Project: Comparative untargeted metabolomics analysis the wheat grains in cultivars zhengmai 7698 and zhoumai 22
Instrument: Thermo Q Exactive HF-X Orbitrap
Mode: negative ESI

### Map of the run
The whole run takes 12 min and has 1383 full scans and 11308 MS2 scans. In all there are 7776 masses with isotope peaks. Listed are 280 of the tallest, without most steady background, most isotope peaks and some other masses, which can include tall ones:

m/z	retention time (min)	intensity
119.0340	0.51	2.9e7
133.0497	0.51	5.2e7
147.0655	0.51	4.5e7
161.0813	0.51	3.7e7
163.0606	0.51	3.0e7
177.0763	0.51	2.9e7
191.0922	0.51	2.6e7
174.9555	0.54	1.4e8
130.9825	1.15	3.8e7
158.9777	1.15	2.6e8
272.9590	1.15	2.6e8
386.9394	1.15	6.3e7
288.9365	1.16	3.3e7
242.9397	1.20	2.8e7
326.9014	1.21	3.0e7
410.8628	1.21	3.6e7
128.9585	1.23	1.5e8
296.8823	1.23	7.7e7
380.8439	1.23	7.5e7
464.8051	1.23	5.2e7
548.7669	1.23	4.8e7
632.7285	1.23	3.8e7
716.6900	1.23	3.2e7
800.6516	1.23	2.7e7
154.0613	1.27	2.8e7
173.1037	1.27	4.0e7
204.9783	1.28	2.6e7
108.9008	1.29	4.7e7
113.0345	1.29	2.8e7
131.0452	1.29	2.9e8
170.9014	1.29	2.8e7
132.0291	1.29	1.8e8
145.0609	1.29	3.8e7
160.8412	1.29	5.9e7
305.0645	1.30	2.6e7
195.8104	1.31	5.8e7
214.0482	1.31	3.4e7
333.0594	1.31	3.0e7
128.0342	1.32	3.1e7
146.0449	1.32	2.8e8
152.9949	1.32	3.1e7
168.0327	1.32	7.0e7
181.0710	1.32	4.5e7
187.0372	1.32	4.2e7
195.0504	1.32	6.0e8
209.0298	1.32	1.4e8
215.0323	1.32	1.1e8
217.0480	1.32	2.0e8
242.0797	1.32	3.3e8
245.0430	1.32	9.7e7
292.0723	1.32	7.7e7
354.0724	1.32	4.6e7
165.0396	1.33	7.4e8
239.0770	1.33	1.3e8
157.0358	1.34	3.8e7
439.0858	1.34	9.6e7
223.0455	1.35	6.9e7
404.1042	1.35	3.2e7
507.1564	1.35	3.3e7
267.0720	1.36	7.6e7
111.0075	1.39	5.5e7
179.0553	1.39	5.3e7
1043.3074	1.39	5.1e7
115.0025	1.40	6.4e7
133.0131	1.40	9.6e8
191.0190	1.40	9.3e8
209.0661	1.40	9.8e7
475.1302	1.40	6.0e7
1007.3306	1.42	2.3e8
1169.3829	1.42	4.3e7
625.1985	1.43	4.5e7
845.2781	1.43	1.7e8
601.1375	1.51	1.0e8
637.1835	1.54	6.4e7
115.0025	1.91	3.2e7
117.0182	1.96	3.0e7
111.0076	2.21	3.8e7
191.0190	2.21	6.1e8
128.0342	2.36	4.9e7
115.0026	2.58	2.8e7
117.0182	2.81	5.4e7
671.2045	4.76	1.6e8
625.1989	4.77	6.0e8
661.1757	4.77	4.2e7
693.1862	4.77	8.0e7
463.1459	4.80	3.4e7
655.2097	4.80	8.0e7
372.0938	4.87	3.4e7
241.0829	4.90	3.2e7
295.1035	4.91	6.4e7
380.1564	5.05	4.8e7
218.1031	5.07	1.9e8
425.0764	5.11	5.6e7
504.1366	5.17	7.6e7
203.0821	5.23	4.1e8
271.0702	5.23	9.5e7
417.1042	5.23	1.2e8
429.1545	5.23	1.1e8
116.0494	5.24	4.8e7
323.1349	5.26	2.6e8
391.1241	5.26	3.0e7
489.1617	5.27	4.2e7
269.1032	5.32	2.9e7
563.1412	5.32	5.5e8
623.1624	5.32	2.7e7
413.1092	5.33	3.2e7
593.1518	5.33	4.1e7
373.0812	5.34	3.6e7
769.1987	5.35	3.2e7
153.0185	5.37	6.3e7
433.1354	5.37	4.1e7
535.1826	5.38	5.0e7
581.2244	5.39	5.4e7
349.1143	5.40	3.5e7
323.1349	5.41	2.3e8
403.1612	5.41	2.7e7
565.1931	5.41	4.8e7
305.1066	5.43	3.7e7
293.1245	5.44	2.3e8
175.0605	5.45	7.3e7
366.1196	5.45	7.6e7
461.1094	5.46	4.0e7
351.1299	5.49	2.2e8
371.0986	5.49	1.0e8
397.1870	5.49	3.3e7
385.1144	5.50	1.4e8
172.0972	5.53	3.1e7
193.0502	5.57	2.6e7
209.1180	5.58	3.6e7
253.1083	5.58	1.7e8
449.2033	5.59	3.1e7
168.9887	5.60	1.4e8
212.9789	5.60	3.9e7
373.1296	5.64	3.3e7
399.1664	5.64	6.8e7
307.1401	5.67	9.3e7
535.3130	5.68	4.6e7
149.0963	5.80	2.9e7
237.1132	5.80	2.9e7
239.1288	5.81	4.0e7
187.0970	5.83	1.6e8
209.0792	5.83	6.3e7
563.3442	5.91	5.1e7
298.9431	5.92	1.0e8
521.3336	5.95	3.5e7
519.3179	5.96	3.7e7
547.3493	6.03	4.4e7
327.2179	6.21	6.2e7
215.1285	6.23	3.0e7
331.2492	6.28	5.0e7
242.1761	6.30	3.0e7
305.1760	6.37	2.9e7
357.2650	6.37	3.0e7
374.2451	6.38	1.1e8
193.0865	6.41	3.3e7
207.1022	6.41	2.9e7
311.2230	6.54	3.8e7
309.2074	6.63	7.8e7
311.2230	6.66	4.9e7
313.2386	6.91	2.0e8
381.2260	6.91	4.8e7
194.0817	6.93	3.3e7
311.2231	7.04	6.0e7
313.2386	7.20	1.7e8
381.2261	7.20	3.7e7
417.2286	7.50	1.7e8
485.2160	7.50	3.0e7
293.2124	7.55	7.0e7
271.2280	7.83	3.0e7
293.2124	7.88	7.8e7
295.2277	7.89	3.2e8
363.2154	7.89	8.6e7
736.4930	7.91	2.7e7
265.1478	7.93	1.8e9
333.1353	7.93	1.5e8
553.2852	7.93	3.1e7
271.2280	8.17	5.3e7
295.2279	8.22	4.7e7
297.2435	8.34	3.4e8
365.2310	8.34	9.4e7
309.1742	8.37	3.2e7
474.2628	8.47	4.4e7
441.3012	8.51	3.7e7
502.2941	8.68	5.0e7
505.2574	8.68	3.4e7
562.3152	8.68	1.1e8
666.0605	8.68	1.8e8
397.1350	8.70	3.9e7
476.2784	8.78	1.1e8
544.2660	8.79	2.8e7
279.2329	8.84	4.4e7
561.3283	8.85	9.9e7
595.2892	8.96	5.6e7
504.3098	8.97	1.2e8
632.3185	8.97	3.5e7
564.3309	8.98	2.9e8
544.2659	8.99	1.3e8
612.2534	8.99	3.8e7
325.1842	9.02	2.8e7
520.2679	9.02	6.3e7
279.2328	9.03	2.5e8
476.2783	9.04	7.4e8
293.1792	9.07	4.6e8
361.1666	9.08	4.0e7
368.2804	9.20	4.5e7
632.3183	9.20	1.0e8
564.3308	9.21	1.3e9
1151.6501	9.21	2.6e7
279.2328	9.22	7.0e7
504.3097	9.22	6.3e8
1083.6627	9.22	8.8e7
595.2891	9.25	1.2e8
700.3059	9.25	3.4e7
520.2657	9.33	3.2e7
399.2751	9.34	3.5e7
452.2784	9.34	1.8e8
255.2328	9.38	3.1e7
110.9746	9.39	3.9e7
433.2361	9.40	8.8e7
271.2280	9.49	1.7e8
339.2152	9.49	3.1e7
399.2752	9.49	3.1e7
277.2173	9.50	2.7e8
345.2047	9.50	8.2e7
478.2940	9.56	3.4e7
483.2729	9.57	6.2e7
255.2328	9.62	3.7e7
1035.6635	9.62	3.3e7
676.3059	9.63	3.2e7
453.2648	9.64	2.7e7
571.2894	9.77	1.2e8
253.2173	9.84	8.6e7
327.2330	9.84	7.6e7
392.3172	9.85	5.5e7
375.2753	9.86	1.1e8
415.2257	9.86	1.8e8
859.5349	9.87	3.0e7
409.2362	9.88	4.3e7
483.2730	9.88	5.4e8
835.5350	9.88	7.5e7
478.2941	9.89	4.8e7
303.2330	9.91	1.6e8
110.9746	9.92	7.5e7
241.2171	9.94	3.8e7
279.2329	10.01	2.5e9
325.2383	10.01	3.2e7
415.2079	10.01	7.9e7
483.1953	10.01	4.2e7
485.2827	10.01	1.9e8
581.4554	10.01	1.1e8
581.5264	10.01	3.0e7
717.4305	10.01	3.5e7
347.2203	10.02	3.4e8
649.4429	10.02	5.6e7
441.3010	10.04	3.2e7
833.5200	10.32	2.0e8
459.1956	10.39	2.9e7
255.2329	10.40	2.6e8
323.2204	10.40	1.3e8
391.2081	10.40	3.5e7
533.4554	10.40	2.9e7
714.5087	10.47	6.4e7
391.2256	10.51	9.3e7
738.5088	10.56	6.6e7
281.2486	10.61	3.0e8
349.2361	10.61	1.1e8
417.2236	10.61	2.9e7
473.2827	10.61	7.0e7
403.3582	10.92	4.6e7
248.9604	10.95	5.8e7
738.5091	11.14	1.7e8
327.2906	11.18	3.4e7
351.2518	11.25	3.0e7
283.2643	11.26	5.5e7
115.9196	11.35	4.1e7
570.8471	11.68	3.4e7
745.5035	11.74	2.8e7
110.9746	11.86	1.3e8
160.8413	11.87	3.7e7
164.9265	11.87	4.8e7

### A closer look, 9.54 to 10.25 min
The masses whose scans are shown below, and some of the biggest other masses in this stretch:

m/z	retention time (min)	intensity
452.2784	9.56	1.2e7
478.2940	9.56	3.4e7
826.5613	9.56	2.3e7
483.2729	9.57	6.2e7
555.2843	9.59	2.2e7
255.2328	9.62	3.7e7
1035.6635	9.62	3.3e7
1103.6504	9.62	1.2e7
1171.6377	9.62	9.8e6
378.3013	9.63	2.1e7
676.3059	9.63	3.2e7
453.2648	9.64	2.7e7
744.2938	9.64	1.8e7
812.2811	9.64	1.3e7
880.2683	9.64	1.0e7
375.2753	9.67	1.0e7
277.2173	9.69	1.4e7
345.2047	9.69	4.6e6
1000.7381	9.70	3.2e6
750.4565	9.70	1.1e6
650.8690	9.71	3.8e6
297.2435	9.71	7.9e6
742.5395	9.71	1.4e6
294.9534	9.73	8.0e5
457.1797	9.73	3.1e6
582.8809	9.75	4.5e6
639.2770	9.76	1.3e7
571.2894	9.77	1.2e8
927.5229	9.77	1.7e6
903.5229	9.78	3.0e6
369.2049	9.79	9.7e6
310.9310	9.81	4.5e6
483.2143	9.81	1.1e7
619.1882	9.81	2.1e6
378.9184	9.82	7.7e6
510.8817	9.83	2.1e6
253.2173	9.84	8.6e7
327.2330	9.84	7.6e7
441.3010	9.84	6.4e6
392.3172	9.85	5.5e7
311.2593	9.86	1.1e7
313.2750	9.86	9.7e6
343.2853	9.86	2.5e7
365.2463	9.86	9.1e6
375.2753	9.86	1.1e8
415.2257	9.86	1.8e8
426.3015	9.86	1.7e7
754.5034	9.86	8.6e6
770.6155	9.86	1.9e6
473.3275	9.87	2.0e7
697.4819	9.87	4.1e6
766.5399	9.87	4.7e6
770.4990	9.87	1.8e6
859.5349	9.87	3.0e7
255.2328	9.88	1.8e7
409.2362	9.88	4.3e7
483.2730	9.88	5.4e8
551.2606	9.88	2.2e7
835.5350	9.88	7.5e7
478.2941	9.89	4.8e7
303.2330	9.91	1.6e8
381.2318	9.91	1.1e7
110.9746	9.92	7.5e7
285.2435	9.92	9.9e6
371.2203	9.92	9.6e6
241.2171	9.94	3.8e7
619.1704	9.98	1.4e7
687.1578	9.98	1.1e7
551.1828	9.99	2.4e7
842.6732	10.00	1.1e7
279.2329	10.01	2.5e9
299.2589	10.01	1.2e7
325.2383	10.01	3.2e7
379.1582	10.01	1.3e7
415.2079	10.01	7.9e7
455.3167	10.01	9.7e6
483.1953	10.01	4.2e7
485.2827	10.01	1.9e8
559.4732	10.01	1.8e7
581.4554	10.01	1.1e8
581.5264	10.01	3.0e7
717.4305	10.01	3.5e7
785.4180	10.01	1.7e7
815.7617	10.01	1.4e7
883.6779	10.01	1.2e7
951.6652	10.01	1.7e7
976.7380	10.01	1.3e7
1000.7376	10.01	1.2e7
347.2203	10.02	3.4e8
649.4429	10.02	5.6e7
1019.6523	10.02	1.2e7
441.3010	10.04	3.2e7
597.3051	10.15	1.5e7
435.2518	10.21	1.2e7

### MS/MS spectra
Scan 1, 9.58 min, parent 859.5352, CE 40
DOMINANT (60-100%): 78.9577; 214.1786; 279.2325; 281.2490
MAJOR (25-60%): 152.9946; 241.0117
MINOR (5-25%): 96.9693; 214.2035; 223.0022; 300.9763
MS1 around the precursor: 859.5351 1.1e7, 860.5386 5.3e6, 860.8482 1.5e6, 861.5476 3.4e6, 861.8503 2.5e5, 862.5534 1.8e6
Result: Ion C45H80O13P-, likely [M-H]- of C45H81O13P; structure open.

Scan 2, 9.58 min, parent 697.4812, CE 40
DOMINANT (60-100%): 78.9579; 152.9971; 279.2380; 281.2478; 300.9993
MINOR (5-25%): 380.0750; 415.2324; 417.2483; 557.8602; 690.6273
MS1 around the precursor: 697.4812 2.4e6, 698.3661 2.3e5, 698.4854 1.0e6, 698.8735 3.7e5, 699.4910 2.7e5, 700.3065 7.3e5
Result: Ion C39H70O8P-, likely [M-H]- of C39H71O8P; structure open.

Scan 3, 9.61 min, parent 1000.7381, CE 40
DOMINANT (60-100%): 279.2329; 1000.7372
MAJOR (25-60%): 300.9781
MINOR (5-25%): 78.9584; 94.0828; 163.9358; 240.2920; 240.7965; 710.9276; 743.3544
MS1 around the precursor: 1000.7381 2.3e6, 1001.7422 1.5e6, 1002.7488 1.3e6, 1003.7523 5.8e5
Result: Best ion formula, uncertain: C59H103NO9P-.

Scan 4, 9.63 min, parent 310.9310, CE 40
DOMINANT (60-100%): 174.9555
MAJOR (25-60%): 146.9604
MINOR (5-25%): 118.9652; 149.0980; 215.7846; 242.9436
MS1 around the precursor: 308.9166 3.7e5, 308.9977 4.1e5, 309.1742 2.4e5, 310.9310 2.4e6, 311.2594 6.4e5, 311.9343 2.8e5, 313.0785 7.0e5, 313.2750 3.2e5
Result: Reads as inorganic or metal-containing ion. Estimated probability 0.80.

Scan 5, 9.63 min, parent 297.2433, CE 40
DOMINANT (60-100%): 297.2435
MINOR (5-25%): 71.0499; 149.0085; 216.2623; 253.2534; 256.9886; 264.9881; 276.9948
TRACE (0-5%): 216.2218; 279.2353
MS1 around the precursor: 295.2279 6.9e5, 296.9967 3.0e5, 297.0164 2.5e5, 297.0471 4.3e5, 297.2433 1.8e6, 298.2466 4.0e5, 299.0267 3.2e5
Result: Best ion formula, uncertain: C18H33O3-.

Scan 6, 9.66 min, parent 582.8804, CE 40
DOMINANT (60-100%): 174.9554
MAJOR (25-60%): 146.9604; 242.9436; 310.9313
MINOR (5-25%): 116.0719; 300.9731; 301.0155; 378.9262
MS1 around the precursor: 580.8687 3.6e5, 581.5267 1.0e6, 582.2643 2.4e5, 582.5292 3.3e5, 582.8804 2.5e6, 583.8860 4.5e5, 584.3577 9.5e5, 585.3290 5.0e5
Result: Reads as inorganic or metal-containing ion. Estimated probability 0.80.

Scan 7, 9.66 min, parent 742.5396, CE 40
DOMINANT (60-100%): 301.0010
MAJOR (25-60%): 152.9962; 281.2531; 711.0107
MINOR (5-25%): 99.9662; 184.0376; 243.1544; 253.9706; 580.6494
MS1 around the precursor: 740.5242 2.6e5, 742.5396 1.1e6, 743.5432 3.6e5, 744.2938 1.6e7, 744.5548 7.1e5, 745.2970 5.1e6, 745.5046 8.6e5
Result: Best ion formula, uncertain: C41H77NO8P-.

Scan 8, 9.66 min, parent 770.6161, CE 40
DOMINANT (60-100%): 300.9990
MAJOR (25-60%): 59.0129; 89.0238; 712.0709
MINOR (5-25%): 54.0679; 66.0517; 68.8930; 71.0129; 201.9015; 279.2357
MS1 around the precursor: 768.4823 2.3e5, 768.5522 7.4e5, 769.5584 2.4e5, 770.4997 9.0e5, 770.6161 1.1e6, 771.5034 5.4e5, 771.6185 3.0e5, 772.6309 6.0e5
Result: Best ion formula, uncertain: C44H84NO9-.

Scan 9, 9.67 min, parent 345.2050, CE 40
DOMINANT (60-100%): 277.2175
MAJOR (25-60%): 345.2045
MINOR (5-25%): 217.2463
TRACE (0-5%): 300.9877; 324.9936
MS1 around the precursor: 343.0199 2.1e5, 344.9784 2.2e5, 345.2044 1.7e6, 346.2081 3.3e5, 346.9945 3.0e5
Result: Best ion formula, uncertain: C19H30NaO4-. This ion alone may not settle the call.

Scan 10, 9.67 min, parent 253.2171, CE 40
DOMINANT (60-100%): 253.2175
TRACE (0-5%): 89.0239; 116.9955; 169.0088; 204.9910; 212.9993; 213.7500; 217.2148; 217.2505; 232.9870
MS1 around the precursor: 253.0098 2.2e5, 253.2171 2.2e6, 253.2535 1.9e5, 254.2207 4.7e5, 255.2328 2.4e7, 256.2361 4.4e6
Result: No formula scored well. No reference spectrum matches.

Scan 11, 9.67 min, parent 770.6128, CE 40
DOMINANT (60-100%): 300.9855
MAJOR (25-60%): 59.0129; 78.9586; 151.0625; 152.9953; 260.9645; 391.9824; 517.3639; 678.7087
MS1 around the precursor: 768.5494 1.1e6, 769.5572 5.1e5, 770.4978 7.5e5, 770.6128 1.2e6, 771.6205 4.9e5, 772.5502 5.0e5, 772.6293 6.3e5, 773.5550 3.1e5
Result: Best ion formula, uncertain: C44H84NO9-. This scan alone may not settle the call.

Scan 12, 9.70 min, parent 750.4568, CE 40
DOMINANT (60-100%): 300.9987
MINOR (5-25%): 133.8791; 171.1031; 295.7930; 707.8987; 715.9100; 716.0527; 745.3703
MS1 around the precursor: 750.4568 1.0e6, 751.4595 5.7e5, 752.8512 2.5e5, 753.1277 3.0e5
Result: Best ion formula, uncertain: C37H69NO12P-.

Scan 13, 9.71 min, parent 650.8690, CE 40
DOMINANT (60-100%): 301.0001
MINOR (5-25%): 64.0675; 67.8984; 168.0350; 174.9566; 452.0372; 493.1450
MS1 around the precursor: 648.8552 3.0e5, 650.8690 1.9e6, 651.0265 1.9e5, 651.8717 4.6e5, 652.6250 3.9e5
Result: Reads as inorganic or metal-containing ion. This scan alone may not settle the call. Estimated probability 0.78.

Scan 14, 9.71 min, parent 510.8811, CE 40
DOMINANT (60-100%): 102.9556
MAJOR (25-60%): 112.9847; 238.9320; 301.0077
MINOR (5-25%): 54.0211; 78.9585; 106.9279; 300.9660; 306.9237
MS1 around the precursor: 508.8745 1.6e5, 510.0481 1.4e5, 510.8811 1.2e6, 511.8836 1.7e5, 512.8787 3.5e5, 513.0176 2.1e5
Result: Reads as inorganic or metal-containing ion. Estimated probability 0.80.

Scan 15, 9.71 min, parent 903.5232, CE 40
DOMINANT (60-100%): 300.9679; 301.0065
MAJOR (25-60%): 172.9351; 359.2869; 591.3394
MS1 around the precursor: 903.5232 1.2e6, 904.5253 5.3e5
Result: Best ion formula, uncertain: C46H80O15P-.

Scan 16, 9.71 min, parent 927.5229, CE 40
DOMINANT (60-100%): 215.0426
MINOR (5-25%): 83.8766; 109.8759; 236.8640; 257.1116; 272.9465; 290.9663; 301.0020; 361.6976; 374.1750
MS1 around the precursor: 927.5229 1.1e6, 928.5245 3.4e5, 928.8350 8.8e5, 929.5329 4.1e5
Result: Best ion formula, uncertain: C46H81NaO15P-. This ion alone may not settle the call.

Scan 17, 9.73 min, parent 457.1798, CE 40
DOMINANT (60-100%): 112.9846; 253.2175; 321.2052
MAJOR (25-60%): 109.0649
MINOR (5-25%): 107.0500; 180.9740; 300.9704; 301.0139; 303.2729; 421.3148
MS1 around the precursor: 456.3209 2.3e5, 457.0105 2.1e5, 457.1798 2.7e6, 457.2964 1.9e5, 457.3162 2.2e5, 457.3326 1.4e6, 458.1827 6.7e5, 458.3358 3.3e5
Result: No formula scored well. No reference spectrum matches.

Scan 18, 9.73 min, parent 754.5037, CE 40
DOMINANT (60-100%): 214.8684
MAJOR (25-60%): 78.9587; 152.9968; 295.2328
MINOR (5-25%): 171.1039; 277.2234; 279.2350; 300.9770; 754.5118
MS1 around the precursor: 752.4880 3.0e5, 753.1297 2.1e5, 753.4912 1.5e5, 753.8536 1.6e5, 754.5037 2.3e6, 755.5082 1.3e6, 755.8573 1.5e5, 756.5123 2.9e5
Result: Best ion formula, uncertain: C41H73NO9P-. This scan alone may not settle the call.

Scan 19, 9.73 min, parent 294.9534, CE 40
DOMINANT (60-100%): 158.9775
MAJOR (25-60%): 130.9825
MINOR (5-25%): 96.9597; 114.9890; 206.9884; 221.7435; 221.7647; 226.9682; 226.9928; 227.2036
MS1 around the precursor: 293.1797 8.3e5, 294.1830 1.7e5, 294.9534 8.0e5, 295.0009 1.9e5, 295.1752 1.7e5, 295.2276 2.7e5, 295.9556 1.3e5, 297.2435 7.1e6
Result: Reads as inorganic or metal-containing ion. Estimated probability 0.80.

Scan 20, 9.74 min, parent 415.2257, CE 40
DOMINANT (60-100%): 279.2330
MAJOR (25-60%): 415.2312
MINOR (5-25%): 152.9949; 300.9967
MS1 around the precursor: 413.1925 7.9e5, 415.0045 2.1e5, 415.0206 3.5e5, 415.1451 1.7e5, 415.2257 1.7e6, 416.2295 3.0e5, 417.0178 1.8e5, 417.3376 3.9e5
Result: The ion is C21H36O6P-. This ion alone may not settle the call.

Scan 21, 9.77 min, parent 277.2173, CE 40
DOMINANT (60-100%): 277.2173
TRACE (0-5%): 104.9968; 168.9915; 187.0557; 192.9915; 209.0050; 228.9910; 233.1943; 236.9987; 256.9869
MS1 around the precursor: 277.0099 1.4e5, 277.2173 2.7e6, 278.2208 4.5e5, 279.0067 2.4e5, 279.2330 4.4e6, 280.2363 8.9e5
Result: Best ion formula, uncertain: C18H29O2-. This scan alone may not settle the call.

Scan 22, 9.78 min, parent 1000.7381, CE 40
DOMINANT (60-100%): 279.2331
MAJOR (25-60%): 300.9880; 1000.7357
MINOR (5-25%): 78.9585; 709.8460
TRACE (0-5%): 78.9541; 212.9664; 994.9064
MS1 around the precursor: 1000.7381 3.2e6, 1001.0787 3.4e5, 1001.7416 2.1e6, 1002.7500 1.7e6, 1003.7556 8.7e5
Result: Best ion formula, uncertain: C59H103NO9P-.

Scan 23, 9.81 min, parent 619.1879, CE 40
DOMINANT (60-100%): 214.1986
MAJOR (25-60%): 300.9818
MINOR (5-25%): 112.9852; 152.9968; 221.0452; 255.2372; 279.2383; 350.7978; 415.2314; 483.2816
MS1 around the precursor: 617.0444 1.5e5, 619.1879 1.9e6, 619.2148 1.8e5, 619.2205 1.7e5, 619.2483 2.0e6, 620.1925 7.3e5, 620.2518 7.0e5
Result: Best ion formula, uncertain: C26H35O17-. Some main peaks are unassigned, so the spectrum may be mixed. The spectrum may be mixed.

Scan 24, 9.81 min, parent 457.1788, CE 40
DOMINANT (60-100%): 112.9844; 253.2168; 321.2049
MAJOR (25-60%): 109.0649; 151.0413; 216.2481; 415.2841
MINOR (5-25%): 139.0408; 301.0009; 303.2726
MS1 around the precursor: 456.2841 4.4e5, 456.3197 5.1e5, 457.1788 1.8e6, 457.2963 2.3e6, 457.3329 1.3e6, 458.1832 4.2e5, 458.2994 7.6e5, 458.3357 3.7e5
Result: No formula scored well. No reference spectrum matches. The spectrum may be mixed.

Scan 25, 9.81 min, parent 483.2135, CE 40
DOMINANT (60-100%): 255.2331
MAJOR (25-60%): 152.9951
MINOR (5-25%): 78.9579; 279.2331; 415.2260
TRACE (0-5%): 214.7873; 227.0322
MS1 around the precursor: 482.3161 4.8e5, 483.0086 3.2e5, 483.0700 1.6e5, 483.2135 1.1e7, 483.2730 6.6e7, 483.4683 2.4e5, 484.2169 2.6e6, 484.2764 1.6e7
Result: Best ion formula, uncertain: C22H37NaO8P-. This ion alone may not settle the call. The spectrum may be mixed.

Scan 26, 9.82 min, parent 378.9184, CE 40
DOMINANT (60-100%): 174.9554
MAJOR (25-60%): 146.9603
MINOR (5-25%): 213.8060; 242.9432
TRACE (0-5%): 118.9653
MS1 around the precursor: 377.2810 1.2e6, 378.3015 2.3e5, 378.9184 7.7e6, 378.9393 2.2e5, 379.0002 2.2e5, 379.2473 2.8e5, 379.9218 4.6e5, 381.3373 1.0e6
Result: Reads as inorganic or metal-containing ion. Estimated probability 0.80.

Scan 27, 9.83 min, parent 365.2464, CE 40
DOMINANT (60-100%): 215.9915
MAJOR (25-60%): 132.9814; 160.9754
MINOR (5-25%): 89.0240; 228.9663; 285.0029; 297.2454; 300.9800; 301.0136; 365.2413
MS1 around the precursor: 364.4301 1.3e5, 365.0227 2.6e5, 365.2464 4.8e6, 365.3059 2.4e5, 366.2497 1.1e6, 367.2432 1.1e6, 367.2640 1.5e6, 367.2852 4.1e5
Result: Best ion formula, uncertain: C19H38ClO4-. This ion alone may not settle the call. Some main peaks are unassigned, so the spectrum may be mixed.

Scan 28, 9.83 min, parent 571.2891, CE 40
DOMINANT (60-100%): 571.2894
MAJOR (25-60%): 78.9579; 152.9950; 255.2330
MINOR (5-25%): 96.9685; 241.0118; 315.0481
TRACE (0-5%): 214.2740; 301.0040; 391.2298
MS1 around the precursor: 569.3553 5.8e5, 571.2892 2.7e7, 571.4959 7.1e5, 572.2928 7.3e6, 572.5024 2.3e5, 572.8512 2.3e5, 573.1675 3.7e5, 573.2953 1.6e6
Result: lysophosphatidylinositol; LPI 16:0; C25H49O12P; [M-H]-. The spectrum gives chain length, not branching or attachment site.
Fragment ions:
- 571.2894 C25H48O12P- (precursor)
- 152.9950 C3H6O5P-
- 96.9685 H2O4P-
- 78.9579 O3P-

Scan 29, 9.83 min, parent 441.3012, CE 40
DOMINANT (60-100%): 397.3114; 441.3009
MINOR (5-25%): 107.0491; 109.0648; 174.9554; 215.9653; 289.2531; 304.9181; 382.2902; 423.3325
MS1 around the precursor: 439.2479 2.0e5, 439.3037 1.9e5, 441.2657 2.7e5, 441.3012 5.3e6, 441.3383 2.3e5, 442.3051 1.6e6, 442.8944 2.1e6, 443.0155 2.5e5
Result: Ion C28H41O4-, likely [M-H]- of C28H42O4; structure open.

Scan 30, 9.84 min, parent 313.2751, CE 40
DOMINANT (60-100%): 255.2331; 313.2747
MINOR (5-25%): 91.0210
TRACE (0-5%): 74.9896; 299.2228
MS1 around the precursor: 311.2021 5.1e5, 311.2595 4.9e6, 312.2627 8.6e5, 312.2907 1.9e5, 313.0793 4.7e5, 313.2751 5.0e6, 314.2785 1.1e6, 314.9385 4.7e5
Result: The ion is C19H37O3-. This scan alone may not settle the call.

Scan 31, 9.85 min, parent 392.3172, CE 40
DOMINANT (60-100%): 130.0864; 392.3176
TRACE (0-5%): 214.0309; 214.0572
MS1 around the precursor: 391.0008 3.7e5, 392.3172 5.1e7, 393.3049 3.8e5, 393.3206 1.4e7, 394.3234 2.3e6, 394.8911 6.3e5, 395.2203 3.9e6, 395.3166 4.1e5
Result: Candidate ion formulas, none certain: C24H42NO3-, score 0.86. If right, neutral C24H43NO3, [M-H]-. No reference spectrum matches.

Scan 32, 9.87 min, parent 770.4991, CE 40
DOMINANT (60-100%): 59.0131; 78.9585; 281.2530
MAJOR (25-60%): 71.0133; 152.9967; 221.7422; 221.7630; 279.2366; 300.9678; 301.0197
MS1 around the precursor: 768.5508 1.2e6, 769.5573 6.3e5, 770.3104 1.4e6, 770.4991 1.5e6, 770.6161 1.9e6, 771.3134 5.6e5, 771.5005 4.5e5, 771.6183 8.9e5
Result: No formula scored well. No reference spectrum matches. The spectrum may be mixed.

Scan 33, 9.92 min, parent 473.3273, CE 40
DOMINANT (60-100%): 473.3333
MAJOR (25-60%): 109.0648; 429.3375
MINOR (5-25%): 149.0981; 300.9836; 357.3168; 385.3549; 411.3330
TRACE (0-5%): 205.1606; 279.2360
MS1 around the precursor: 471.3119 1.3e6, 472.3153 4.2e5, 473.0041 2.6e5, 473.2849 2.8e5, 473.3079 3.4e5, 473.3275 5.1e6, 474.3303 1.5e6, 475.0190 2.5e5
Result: No formula scored well. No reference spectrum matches.

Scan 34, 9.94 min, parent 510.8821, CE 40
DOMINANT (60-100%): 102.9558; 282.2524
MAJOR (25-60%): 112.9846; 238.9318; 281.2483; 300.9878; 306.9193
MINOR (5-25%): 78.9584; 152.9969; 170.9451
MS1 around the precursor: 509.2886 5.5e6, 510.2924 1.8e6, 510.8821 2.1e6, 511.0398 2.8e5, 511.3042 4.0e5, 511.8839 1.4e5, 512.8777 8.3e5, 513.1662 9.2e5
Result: Reads as inorganic or metal-containing ion. Estimated probability 0.80. The spectrum may be mixed.

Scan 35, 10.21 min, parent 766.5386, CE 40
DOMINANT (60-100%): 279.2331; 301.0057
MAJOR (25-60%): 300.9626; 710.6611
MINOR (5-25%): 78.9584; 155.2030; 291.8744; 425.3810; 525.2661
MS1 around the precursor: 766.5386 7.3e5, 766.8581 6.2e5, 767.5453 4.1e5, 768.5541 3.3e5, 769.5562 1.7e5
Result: Best ion formula, uncertain: C43H77NO8P-.

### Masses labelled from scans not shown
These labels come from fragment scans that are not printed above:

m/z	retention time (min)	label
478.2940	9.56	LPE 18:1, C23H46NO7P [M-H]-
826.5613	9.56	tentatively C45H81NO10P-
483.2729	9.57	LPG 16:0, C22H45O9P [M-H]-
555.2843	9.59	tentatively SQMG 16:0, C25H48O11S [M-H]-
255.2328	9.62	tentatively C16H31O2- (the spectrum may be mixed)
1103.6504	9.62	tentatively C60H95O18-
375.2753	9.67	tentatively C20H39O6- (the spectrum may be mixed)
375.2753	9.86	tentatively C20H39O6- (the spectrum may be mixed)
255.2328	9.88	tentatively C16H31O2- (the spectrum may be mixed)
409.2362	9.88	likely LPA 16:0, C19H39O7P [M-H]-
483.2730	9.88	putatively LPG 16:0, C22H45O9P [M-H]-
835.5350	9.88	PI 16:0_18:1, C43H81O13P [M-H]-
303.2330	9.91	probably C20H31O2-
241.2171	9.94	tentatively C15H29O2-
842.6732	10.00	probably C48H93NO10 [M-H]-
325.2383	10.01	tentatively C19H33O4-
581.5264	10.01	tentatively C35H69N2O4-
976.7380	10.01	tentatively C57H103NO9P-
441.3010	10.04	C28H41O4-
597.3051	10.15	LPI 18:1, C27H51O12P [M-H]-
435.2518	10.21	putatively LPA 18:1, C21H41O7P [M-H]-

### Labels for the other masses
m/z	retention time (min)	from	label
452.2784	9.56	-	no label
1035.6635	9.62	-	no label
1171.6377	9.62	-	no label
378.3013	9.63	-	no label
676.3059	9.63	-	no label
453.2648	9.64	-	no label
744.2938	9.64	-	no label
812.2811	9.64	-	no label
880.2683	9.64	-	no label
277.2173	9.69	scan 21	tentatively C18H29O2-
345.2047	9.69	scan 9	tentatively C19H30NaO4-
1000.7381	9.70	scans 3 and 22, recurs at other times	tentatively C59H103NO9P- (perhaps background, or a peak's tail)
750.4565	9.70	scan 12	tentatively C37H69NO12P-
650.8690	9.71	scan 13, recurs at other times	probably an inorganic or metal-containing ion (perhaps background, or a peak's tail)
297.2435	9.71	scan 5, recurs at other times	tentatively C18H33O3- (perhaps background, or a peak's tail)
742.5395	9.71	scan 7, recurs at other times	tentatively C41H77NO8P- (perhaps background, or a peak's tail)
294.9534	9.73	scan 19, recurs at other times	probably an inorganic or metal-containing ion (perhaps background, or a peak's tail)
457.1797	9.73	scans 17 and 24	no label
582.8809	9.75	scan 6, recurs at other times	probably an inorganic or metal-containing ion (perhaps background, or a peak's tail)
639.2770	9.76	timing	probably [M-H+HCOONa]- of the molecule that gives 571.2894 (LPI 16:0)
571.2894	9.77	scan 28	LPI 16:0, C25H49O12P [M-H]-
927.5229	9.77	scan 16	tentatively C46H81NaO15P-
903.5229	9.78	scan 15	tentatively C46H80O15P-
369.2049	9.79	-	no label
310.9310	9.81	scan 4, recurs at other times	probably an inorganic or metal-containing ion (perhaps background, or a peak's tail)
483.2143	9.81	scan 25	tentatively C22H37NaO8P- (the spectrum may be mixed)
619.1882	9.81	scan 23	tentatively C26H35O17- (the spectrum may be mixed)
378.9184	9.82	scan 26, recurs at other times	probably an inorganic or metal-containing ion (perhaps background, or a peak's tail)
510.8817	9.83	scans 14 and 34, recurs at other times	probably an inorganic or metal-containing ion (perhaps background, or a peak's tail)
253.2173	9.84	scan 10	no label
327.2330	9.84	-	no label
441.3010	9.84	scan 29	probably C28H42O4 [M-H]-
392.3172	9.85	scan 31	no label
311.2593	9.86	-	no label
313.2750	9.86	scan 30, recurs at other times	probably C19H37O3- (perhaps background, or a peak's tail)
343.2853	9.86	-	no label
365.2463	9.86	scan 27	tentatively C19H38ClO4- (the spectrum may be mixed)
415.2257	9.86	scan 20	probably C21H36O6P-
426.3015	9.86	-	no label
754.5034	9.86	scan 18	tentatively C41H73NO9P-
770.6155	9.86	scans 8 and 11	tentatively C44H84NO9-
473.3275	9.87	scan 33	no label
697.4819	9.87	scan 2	probably C39H71O8P [M-H]-
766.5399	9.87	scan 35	tentatively C43H77NO8P-
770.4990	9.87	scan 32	no label
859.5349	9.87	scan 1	probably C45H81O13P [M-H]-
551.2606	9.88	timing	probably [M-H+HCOONa]- of the molecule that gives 483.2730 (putatively LPG 16:0)
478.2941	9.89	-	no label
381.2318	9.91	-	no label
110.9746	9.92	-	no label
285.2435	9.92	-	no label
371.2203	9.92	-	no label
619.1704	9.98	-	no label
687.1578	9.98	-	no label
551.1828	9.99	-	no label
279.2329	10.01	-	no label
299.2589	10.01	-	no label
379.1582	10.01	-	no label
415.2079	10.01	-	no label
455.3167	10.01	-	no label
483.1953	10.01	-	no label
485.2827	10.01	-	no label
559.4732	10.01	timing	probably [2M-H]- of the molecule that gives 325.2383 (tentatively C18H32O2)
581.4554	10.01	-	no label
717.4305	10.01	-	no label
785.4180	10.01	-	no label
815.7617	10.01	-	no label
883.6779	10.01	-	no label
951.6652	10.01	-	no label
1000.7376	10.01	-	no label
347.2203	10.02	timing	probably [M-H+HCOONa]- of the molecule that gives 325.2383 (tentatively C18H32O2)
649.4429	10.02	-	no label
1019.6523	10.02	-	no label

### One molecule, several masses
- At 9.77 min, 2 masses probably come from one molecule, LPI 16:0 (C25H49O12P): 571.2894 [M-H]- and 639.2770 [M-H+HCOONa]-.
- At 9.88 min, 2 masses probably come from one molecule, putatively LPG 16:0 (C22H45O9P): 483.2730 [M-H]- and 551.2606 [M-H+HCOONa]-.
- At 10.01 min, 3 masses probably come from one molecule, C18H32O2: 325.2383 [M+HCOO]-, 347.2203 [M-H+HCOONa]- and 559.4732 [2M-H]-.